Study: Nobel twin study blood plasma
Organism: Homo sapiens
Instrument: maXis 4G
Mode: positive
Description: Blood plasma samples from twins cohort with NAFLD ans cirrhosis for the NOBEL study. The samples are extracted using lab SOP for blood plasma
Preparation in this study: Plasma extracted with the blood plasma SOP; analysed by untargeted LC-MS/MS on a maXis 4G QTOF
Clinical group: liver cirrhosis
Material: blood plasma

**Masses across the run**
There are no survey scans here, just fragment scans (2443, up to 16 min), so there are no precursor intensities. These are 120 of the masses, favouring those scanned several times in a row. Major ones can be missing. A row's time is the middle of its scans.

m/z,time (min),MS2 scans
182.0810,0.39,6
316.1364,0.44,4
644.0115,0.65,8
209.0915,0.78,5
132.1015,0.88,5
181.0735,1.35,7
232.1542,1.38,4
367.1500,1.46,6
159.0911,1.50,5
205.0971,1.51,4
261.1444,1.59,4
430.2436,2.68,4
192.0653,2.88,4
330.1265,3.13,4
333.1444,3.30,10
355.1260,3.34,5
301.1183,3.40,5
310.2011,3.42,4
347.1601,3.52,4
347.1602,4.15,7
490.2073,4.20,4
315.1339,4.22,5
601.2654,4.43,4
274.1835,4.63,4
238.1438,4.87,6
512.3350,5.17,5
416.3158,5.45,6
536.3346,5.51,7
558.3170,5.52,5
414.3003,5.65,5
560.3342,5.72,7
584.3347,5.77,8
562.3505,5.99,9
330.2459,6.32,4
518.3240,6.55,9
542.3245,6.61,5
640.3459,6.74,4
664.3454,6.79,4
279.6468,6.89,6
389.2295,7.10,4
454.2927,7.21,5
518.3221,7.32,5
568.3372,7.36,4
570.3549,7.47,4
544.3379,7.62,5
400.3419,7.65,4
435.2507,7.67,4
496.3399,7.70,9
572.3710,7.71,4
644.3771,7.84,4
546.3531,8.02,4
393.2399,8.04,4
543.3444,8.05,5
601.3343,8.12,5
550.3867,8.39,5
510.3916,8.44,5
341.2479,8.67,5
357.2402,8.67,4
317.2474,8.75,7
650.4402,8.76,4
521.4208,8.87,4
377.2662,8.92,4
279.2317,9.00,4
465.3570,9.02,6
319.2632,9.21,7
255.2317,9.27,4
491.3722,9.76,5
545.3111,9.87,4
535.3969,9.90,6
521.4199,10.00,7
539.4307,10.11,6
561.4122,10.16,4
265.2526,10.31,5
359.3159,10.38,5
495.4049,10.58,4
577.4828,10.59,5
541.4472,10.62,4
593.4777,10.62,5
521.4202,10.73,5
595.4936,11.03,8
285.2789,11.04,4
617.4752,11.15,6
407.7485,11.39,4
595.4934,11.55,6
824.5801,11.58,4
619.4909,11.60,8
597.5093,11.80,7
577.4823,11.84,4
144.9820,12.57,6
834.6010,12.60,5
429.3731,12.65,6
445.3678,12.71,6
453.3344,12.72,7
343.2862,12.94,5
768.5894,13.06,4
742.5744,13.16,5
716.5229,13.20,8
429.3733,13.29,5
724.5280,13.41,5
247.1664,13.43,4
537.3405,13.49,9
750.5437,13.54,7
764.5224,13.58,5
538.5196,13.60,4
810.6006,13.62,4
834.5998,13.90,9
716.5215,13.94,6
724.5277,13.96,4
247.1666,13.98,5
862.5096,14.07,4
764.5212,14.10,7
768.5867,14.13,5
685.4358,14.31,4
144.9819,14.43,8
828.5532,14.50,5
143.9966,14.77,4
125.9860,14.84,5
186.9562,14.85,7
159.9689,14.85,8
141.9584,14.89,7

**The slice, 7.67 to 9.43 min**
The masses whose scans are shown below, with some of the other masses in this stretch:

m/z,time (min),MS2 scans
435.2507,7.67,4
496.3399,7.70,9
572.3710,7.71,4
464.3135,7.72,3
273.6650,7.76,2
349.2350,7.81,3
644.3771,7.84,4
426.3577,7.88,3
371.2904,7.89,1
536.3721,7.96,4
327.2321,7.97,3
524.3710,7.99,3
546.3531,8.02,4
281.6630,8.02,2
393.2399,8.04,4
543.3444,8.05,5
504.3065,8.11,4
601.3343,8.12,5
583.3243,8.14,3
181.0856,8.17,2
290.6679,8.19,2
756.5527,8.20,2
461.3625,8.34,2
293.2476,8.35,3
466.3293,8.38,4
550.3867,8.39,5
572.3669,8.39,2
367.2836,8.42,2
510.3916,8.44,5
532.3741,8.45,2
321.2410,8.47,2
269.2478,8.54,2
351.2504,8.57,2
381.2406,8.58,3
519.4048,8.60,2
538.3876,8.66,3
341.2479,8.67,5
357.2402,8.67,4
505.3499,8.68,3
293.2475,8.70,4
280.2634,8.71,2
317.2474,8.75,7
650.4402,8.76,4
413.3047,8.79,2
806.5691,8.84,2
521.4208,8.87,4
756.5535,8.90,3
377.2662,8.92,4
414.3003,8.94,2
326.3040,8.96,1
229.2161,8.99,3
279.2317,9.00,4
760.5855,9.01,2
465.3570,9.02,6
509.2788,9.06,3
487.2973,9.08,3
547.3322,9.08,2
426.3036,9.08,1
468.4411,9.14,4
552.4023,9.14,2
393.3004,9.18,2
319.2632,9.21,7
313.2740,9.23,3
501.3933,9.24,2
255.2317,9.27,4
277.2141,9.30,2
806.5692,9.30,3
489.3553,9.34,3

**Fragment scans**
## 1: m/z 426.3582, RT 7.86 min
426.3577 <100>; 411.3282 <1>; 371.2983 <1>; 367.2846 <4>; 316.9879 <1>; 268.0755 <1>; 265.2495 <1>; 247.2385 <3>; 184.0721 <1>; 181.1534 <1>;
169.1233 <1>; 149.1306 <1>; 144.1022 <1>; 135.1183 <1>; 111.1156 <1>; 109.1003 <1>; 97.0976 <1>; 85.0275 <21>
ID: CAR 18:1, C25H47NO4, [M+H]+; acylcarnitine by its class-specific fragments.
Peak assignments: 426.3577 C25H48NO4+ (precursor); 367.2846 C22H39O4+ (loss of C3H9N); 85.0275 C4H5O2+

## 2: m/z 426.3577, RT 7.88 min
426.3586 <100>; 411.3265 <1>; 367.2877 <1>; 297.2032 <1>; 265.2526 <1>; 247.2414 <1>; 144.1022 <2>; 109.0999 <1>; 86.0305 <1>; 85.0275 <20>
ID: The ion is C25H48NO4+. Estimated probability 1.00.
Peak assignments: 426.3586 C25H48NO4+ (precursor); 265.2526 C18H33O+; 144.1022 C7H14NO2+; 85.0275 C4H5O2+

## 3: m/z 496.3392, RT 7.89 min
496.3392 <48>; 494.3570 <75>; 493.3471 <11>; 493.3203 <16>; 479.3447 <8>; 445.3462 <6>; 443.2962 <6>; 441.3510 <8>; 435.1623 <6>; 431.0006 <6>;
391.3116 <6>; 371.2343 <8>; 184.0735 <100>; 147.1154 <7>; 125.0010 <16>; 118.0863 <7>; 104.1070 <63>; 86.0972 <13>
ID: [M+H]+ of LPC 16:0, C24H50NO7P (rule-based lipid annotation).
Peak assignments: 496.3392 C24H51NO7P+ (precursor); 184.0735 C5H15NO4P+; 118.0863 C5H12NO2+; 104.1070 C5H14NO+; 86.0972 C5H12N+

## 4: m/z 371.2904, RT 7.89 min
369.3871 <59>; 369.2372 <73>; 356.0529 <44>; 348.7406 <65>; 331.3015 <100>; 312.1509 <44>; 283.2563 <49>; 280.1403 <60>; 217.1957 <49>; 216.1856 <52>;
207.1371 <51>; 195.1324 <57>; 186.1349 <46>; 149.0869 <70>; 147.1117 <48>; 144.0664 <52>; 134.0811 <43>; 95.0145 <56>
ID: Fragments with one fitting formula: 134.0811 C5H12NO3+.

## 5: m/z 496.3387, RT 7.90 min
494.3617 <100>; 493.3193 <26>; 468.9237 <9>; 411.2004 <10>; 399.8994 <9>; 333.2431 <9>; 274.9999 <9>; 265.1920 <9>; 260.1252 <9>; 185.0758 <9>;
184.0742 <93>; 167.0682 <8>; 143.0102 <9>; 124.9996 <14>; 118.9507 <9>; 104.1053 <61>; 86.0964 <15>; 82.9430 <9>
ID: [M+H]+ of LPC 16:0, C24H50NO7P (rule-based lipid annotation).
Peak assignments: 265.1920 C13H30O3P+; 260.1252 C8H23NO6P+; 143.0102 C2H8O5P+; 124.9996 C2H6O4P+; 86.0964 C5H12N+

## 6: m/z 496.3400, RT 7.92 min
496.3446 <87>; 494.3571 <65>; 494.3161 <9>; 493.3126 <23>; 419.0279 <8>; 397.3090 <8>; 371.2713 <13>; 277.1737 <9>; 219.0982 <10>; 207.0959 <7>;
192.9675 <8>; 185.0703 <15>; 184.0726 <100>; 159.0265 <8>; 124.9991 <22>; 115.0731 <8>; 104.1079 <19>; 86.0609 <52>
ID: lysophosphatidylcholine; LPC 16:0; C24H50NO7P; [M+H]+.
Peak assignments: 371.2713 C21H40O3P+; 184.0726 C5H15NO4P+; 124.9991 C2H6O4P+

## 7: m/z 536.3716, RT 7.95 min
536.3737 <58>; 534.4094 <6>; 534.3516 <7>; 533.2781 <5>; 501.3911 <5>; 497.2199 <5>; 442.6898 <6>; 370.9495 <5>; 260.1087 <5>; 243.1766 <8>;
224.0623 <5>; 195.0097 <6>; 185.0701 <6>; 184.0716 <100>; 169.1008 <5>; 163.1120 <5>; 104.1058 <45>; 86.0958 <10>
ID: [M+H]+ of LPC 19:1, C27H54NO7P (rule-based lipid annotation). Double-bond position and branching are not determined.
Peak assignments: 536.3737 C27H55NO7P+ (precursor); 169.1008 C13H13+; 163.1120 C11H15O+; 104.1058 C5H14NO+; 86.0958 C5H12N+

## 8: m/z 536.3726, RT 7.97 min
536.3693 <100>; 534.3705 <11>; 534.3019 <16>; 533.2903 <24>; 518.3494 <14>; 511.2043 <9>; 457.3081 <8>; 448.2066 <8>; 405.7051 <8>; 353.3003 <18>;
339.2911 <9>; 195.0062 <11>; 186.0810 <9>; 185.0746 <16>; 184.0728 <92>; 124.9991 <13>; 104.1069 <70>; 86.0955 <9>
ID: lysophosphatidylcholine; LPC 19:1; C27H54NO7P; [M+H]+.
Peak assignments: 536.3693 C27H55NO7P+ (precursor); 457.3081 C25H46O5P+; 184.0728 C5H15NO4P+; 124.9991 C2H6O4P+; 104.1069 C5H14NO+; 86.0955 C5H12N+

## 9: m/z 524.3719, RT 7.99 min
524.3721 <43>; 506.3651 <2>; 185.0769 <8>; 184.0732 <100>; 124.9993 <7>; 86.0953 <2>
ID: The ion is C26H55NO7P+. Estimated probability 1.00. Likely class: Glycerophospholipids.
Peak assignments: 524.3721 C26H55NO7P+ (precursor); 184.0732 C5H15NO4P+; 124.9993 C2H6O4P+

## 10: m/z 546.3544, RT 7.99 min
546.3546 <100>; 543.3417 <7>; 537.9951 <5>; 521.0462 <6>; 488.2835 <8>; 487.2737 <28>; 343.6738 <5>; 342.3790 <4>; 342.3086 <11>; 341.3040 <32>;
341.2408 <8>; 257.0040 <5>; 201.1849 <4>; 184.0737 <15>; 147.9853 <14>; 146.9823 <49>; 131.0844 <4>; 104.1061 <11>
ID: [M+Na]+ of PC O-18:0, C26H54NO7P. This ion alone may not settle the call. Estimated probability 0.90.
Peak assignments: 546.3546 C26H54NNaO7P+ (precursor); 341.3040 C21H41O3+; 201.1849 C12H25O2+; 146.9823 C2H5NaO4P+; 131.0844 C10H11+; 104.1061 C5H14NO+

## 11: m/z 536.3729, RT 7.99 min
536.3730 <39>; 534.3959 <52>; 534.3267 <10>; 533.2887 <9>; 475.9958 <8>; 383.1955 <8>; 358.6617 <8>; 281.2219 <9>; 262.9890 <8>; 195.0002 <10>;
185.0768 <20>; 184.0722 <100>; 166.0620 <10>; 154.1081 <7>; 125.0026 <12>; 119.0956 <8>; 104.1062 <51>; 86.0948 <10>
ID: lysophosphatidylcholine; LPC 19:1; C27H54NO7P; [M+H]+.
Peak assignments: 536.3730 C27H55NO7P+ (precursor); 184.0722 C5H15NO4P+; 166.0620 C5H13NO3P+; 104.1062 C5H14NO+

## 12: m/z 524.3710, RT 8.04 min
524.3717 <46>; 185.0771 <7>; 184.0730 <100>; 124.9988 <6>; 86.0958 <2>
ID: Elutes with scan 10, and together they fit one molecule, C26H54NO7P, as [M+Na]+ there and [M+H]+ here. The ion is then C26H55NO7P+.
Peak assignments: 524.3717 C26H55NO7P+ (precursor); 184.0730 C5H15NO4P+; 124.9988 C2H6O4P+

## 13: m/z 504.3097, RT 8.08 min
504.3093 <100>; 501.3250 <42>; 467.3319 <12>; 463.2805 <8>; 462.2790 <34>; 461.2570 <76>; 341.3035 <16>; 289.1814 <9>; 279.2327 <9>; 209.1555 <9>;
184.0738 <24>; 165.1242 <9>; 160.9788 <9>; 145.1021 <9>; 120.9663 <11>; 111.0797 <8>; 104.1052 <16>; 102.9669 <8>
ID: lysophosphatidylcholine; LPC 17:3; C25H46NO7P; [M+H]+. Double-bond position and branching are not determined.
Peak assignments: 504.3093 C25H47NO7P+ (precursor); 341.3035 C21H41O3+; 184.0738 C5H15NO4P+; 111.0797 C7H11O+

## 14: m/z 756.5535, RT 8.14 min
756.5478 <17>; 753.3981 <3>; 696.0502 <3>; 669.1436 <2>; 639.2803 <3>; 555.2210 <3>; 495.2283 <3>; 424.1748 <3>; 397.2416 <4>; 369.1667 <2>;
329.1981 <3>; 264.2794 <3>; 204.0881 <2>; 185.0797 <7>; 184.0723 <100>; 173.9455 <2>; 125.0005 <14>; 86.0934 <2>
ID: PC 34:3, C42H78NO8P, [M+H]+; phosphatidylcholine by its class-specific fragments.
Peak assignments: 756.5478 C42H79NO8P+ (precursor); 185.0797 C9H13O4+; 184.0723 C5H15NO4P+

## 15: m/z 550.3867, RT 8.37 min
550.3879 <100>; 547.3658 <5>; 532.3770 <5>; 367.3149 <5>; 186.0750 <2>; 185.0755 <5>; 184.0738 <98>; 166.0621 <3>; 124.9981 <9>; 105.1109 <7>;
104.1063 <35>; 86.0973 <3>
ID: lysophosphatidylcholine; LPC 20:1; C28H56NO7P; [M+H]+. Double-bond position and branching are not determined.
Peak assignments: 550.3879 C28H57NO7P+ (precursor); 184.0738 C5H15NO4P+; 104.1063 C5H14NO+

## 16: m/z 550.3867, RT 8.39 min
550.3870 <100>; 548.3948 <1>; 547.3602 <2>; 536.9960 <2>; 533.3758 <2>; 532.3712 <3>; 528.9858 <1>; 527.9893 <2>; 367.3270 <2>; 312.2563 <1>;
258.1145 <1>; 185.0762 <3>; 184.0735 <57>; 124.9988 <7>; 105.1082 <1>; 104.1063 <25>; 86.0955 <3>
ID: Lipid: LPC 20:1 (C28H56NO7P, [M+H]+).
Peak assignments: 550.3870 C28H57NO7P+ (precursor); 184.0735 C5H15NO4P+; 124.9988 C2H6O4P+; 104.1063 C5H14NO+; 86.0955 C5H12N+

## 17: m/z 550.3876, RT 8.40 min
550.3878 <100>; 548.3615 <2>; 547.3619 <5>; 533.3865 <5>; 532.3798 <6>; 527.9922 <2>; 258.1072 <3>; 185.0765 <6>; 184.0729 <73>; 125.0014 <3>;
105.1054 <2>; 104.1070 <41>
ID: Lipid: LPC 20:1 (C28H56NO7P, [M+H]+).
Peak assignments: 550.3878 C28H57NO7P+ (precursor); 184.0729 C5H15NO4P+; 104.1070 C5H14NO+

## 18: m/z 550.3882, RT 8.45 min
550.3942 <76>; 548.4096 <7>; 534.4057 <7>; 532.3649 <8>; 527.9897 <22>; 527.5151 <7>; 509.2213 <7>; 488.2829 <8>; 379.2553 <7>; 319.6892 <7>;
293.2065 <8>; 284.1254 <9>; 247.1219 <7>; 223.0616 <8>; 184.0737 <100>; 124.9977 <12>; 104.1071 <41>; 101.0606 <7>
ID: [M+H]+ of LPC 20:1, C28H56NO7P (rule-based lipid annotation).
Peak assignments: 284.1254 C10H23NO6P+; 184.0737 C5H15NO4P+; 104.1071 C5H14NO+

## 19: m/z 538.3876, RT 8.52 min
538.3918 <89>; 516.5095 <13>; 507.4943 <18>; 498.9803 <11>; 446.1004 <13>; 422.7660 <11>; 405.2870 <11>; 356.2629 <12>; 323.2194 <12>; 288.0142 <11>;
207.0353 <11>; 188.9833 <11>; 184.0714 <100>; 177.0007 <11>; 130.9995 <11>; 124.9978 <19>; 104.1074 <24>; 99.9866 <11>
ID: Lipid: LPC 19:0 (C27H56NO7P, [M+H]+). Branching and the place of the chain on the backbone are not determined.
Peak assignments: 104.1074 C5H14NO+

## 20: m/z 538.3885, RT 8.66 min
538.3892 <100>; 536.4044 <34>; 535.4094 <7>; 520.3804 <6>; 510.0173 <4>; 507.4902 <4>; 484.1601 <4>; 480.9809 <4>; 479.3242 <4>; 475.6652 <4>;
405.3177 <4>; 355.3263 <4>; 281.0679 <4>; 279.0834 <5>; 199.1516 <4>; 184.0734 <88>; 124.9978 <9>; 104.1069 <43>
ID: Level 3: LPC 19:0 | C27H56NO7P | [M+H]+.
Peak assignments: 538.3892 C27H57NO7P+ (precursor); 184.0734 C5H15NO4P+; 104.1069 C5H14NO+

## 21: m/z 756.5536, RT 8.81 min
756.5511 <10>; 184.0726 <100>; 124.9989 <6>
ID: PC 34:3, C42H78NO8P, [M+H]+; phosphatidylcholine by its class-specific fragments.
Peak assignments: 756.5511 C42H79NO8P+ (precursor); 184.0726 C5H15NO4P+; 124.9989 C2H6O4P+

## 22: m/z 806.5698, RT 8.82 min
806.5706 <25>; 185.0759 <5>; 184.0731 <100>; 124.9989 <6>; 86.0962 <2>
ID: Fragments are those of a phosphatidylcholine. Mass fits PC 38:6, C46H80NO8P, as [M+H]+.
Peak assignments: 806.5706 C46H81NO8P+ (precursor); 184.0731 C5H15NO4P+; 124.9989 C2H6O4P+

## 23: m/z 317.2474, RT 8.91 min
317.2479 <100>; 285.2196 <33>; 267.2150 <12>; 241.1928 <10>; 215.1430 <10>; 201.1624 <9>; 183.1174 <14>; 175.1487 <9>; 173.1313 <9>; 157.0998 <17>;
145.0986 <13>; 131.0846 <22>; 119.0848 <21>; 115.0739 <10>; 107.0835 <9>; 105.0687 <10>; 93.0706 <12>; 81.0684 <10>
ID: The ion is C21H33O2+. Estimated probability 1.00.
Peak assignments: 317.2479 C21H33O2+ (precursor); 285.2196 C20H29O+ (loss of CH4O); 215.1430 C15H19O+; 201.1624 C15H21+; 175.1487 C13H19+; 173.1313 C13H17+; 157.0998 C12H13+; 131.0846 C10H11+; 119.0848 C9H11+; 105.0687 C8H9+; 93.0706 C7H9+

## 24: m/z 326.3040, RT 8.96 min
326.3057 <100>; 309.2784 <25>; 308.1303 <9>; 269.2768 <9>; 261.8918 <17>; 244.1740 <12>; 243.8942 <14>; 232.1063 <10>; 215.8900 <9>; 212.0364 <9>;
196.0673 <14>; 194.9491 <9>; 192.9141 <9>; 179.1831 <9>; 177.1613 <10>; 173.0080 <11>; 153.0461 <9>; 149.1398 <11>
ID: Best ion formula, uncertain: C20H40NO2+. A better scan would help confirm this.

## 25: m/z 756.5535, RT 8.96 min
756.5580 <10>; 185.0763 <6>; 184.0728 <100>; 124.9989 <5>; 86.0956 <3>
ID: C42H79NO8P+; most likely C42H78NO8P as [M+H]+. No structure assigned. Estimated probability 0.98. Likely class: Glycerophospholipids.
Peak assignments: 756.5580 C42H79NO8P+ (precursor); 184.0728 C5H15NO4P+; 124.9989 C2H6O4P+

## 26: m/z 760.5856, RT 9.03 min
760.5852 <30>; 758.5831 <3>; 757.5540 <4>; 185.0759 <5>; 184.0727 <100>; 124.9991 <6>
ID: PC 34:1, C42H82NO8P, [M+H]+; phosphatidylcholine by its class-specific fragments.
Peak assignments: 760.5852 C42H83NO8P+ (precursor); 184.0727 C5H15NO4P+; 124.9991 C2H6O4P+

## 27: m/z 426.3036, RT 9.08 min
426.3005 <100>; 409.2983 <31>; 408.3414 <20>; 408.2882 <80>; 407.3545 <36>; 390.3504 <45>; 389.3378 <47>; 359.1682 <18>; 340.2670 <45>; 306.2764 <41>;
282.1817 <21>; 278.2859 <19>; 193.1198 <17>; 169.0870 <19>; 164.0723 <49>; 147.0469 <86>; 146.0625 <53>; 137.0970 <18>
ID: Best ion formula, uncertain: C24H44NO3S+.

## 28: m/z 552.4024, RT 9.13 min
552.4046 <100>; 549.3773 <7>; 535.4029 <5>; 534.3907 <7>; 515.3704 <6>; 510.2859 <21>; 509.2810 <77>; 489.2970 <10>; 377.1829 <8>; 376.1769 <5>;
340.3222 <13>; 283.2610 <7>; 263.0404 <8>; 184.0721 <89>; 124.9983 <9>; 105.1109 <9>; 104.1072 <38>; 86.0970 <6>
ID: lysophosphatidylcholine; LPC 20:0; C28H58NO7P; [M+H]+.
Peak assignments: 552.4046 C28H59NO7P+ (precursor); 534.3907 C28H57NO6P+ (loss of H2O); 184.0721 C5H15NO4P+; 104.1072 C5H14NO+; 86.0970 C5H12N+

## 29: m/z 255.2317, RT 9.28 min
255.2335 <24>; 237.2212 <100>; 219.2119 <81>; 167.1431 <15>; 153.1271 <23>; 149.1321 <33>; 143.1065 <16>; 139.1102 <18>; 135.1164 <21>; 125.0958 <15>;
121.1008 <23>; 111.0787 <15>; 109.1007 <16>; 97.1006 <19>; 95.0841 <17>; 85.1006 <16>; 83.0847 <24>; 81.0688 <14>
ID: The ion is C16H31O2+. Estimated probability 1.00.
Peak assignments: 255.2335 C16H31O2+ (precursor); 237.2212 C16H29O+ (loss of H2O); 167.1431 C11H19O+ (loss of C5H12O); 153.1271 C10H17O+; 143.1065 C8H15O2+; 135.1164 C10H15+; 125.0958 C8H13O+; 121.1008 C9H13+; 109.1007 C8H13+; 97.1006 C7H13+; 85.1006 C6H13+; 83.0847 C6H11+; 81.0688 C6H9+

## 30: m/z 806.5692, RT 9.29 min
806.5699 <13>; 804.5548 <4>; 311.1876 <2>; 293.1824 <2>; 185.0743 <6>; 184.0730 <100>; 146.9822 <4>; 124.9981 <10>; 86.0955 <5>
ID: C46H81NO8P+; most likely C46H80NO8P as [M+H]+. No structure assigned. Estimated probability 0.92.
Peak assignments: 806.5699 C46H81NO8P+ (precursor); 184.0730 C5H15NO4P+; 86.0955 C5H12N+

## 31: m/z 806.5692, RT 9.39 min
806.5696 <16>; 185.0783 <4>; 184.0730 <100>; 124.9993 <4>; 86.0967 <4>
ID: Lipid: PC 38:6 (C46H80NO8P, [M+H]+).
Peak assignments: 806.5696 C46H81NO8P+ (precursor); 184.0730 C5H15NO4P+; 124.9993 C2H6O4P+

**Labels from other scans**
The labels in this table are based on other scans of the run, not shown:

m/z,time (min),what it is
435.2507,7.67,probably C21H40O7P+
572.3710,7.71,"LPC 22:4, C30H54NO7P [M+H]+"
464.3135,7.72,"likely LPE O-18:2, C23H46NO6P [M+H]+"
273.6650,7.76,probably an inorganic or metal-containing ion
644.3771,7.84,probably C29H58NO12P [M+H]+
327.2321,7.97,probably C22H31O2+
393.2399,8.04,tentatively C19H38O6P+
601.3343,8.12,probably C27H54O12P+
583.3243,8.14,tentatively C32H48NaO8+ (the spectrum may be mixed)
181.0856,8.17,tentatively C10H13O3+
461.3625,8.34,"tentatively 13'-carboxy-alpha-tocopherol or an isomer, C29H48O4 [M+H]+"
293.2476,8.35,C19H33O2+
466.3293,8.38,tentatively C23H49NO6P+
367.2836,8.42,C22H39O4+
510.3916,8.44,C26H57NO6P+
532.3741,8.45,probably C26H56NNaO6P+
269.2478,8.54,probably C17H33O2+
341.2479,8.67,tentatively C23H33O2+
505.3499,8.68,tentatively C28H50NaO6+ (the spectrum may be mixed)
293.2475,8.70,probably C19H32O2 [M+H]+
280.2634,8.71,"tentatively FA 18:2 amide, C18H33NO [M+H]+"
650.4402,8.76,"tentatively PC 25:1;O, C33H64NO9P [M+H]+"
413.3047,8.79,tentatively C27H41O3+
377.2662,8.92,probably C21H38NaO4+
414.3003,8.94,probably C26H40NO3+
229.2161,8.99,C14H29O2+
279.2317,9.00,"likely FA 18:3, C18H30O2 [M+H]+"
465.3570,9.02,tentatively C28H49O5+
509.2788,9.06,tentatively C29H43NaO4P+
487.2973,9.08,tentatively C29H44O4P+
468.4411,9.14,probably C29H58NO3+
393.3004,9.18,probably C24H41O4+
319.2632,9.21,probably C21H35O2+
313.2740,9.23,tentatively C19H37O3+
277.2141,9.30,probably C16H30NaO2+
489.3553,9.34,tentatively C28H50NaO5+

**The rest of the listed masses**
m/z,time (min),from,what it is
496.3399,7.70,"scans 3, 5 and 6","LPC 16:0, C24H50NO7P [M+H]+"
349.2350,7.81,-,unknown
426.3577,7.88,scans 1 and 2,"CAR 18:1, C25H47NO4 [M+H]+"
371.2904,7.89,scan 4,unknown
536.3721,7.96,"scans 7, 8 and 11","LPC 19:1, C27H54NO7P [M+H]+"
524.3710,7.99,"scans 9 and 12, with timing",probably [M+H]+ of the molecule that gives 546.3531 (likely PC O-18:0)
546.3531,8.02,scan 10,"likely PC O-18:0, C26H54NO7P [M+Na]+"
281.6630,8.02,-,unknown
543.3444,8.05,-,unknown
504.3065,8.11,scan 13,"LPC 17:3, C25H46NO7P [M+H]+"
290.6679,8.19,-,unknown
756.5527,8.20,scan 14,"PC 34:3, C42H78NO8P [M+H]+"
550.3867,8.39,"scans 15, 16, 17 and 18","LPC 20:1, C28H56NO7P [M+H]+"
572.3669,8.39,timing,probably [M+Na]+ of the molecule that gives 550.3867 (LPC 20:1)
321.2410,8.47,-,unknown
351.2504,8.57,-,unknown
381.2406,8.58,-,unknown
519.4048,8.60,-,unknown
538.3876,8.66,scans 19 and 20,"LPC 19:0, C27H56NO7P [M+H]+"
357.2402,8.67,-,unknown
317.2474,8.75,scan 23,C21H33O2+
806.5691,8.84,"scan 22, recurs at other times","PC 38:6, C46H80NO8P [M+H]+ (perhaps background, or a peak's tail)"
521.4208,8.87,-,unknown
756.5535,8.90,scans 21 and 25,"PC 34:3, C42H78NO8P [M+H]+"
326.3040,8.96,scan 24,tentatively C20H40NO2+
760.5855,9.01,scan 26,"PC 34:1, C42H82NO8P [M+H]+"
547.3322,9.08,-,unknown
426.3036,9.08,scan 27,tentatively C24H44NO3S+
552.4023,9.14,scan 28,"LPC 20:0, C28H58NO7P [M+H]+"
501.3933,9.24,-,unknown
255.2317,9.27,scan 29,C16H31O2+
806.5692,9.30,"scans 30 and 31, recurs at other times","PC 38:6, C46H80NO8P [M+H]+ (perhaps background, or a peak's tail)"

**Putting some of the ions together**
- At 8.02 min, 2 masses probably come from one molecule, likely PC O-18:0 (C26H54NO7P): 546.3531 [M+Na]+ and 524.3710 [M+H]+.
- At 8.39 min, 2 masses probably come from one molecule, LPC 20:1 (C28H56NO7P): 550.3867 [M+H]+ and 572.3669 [M+Na]+.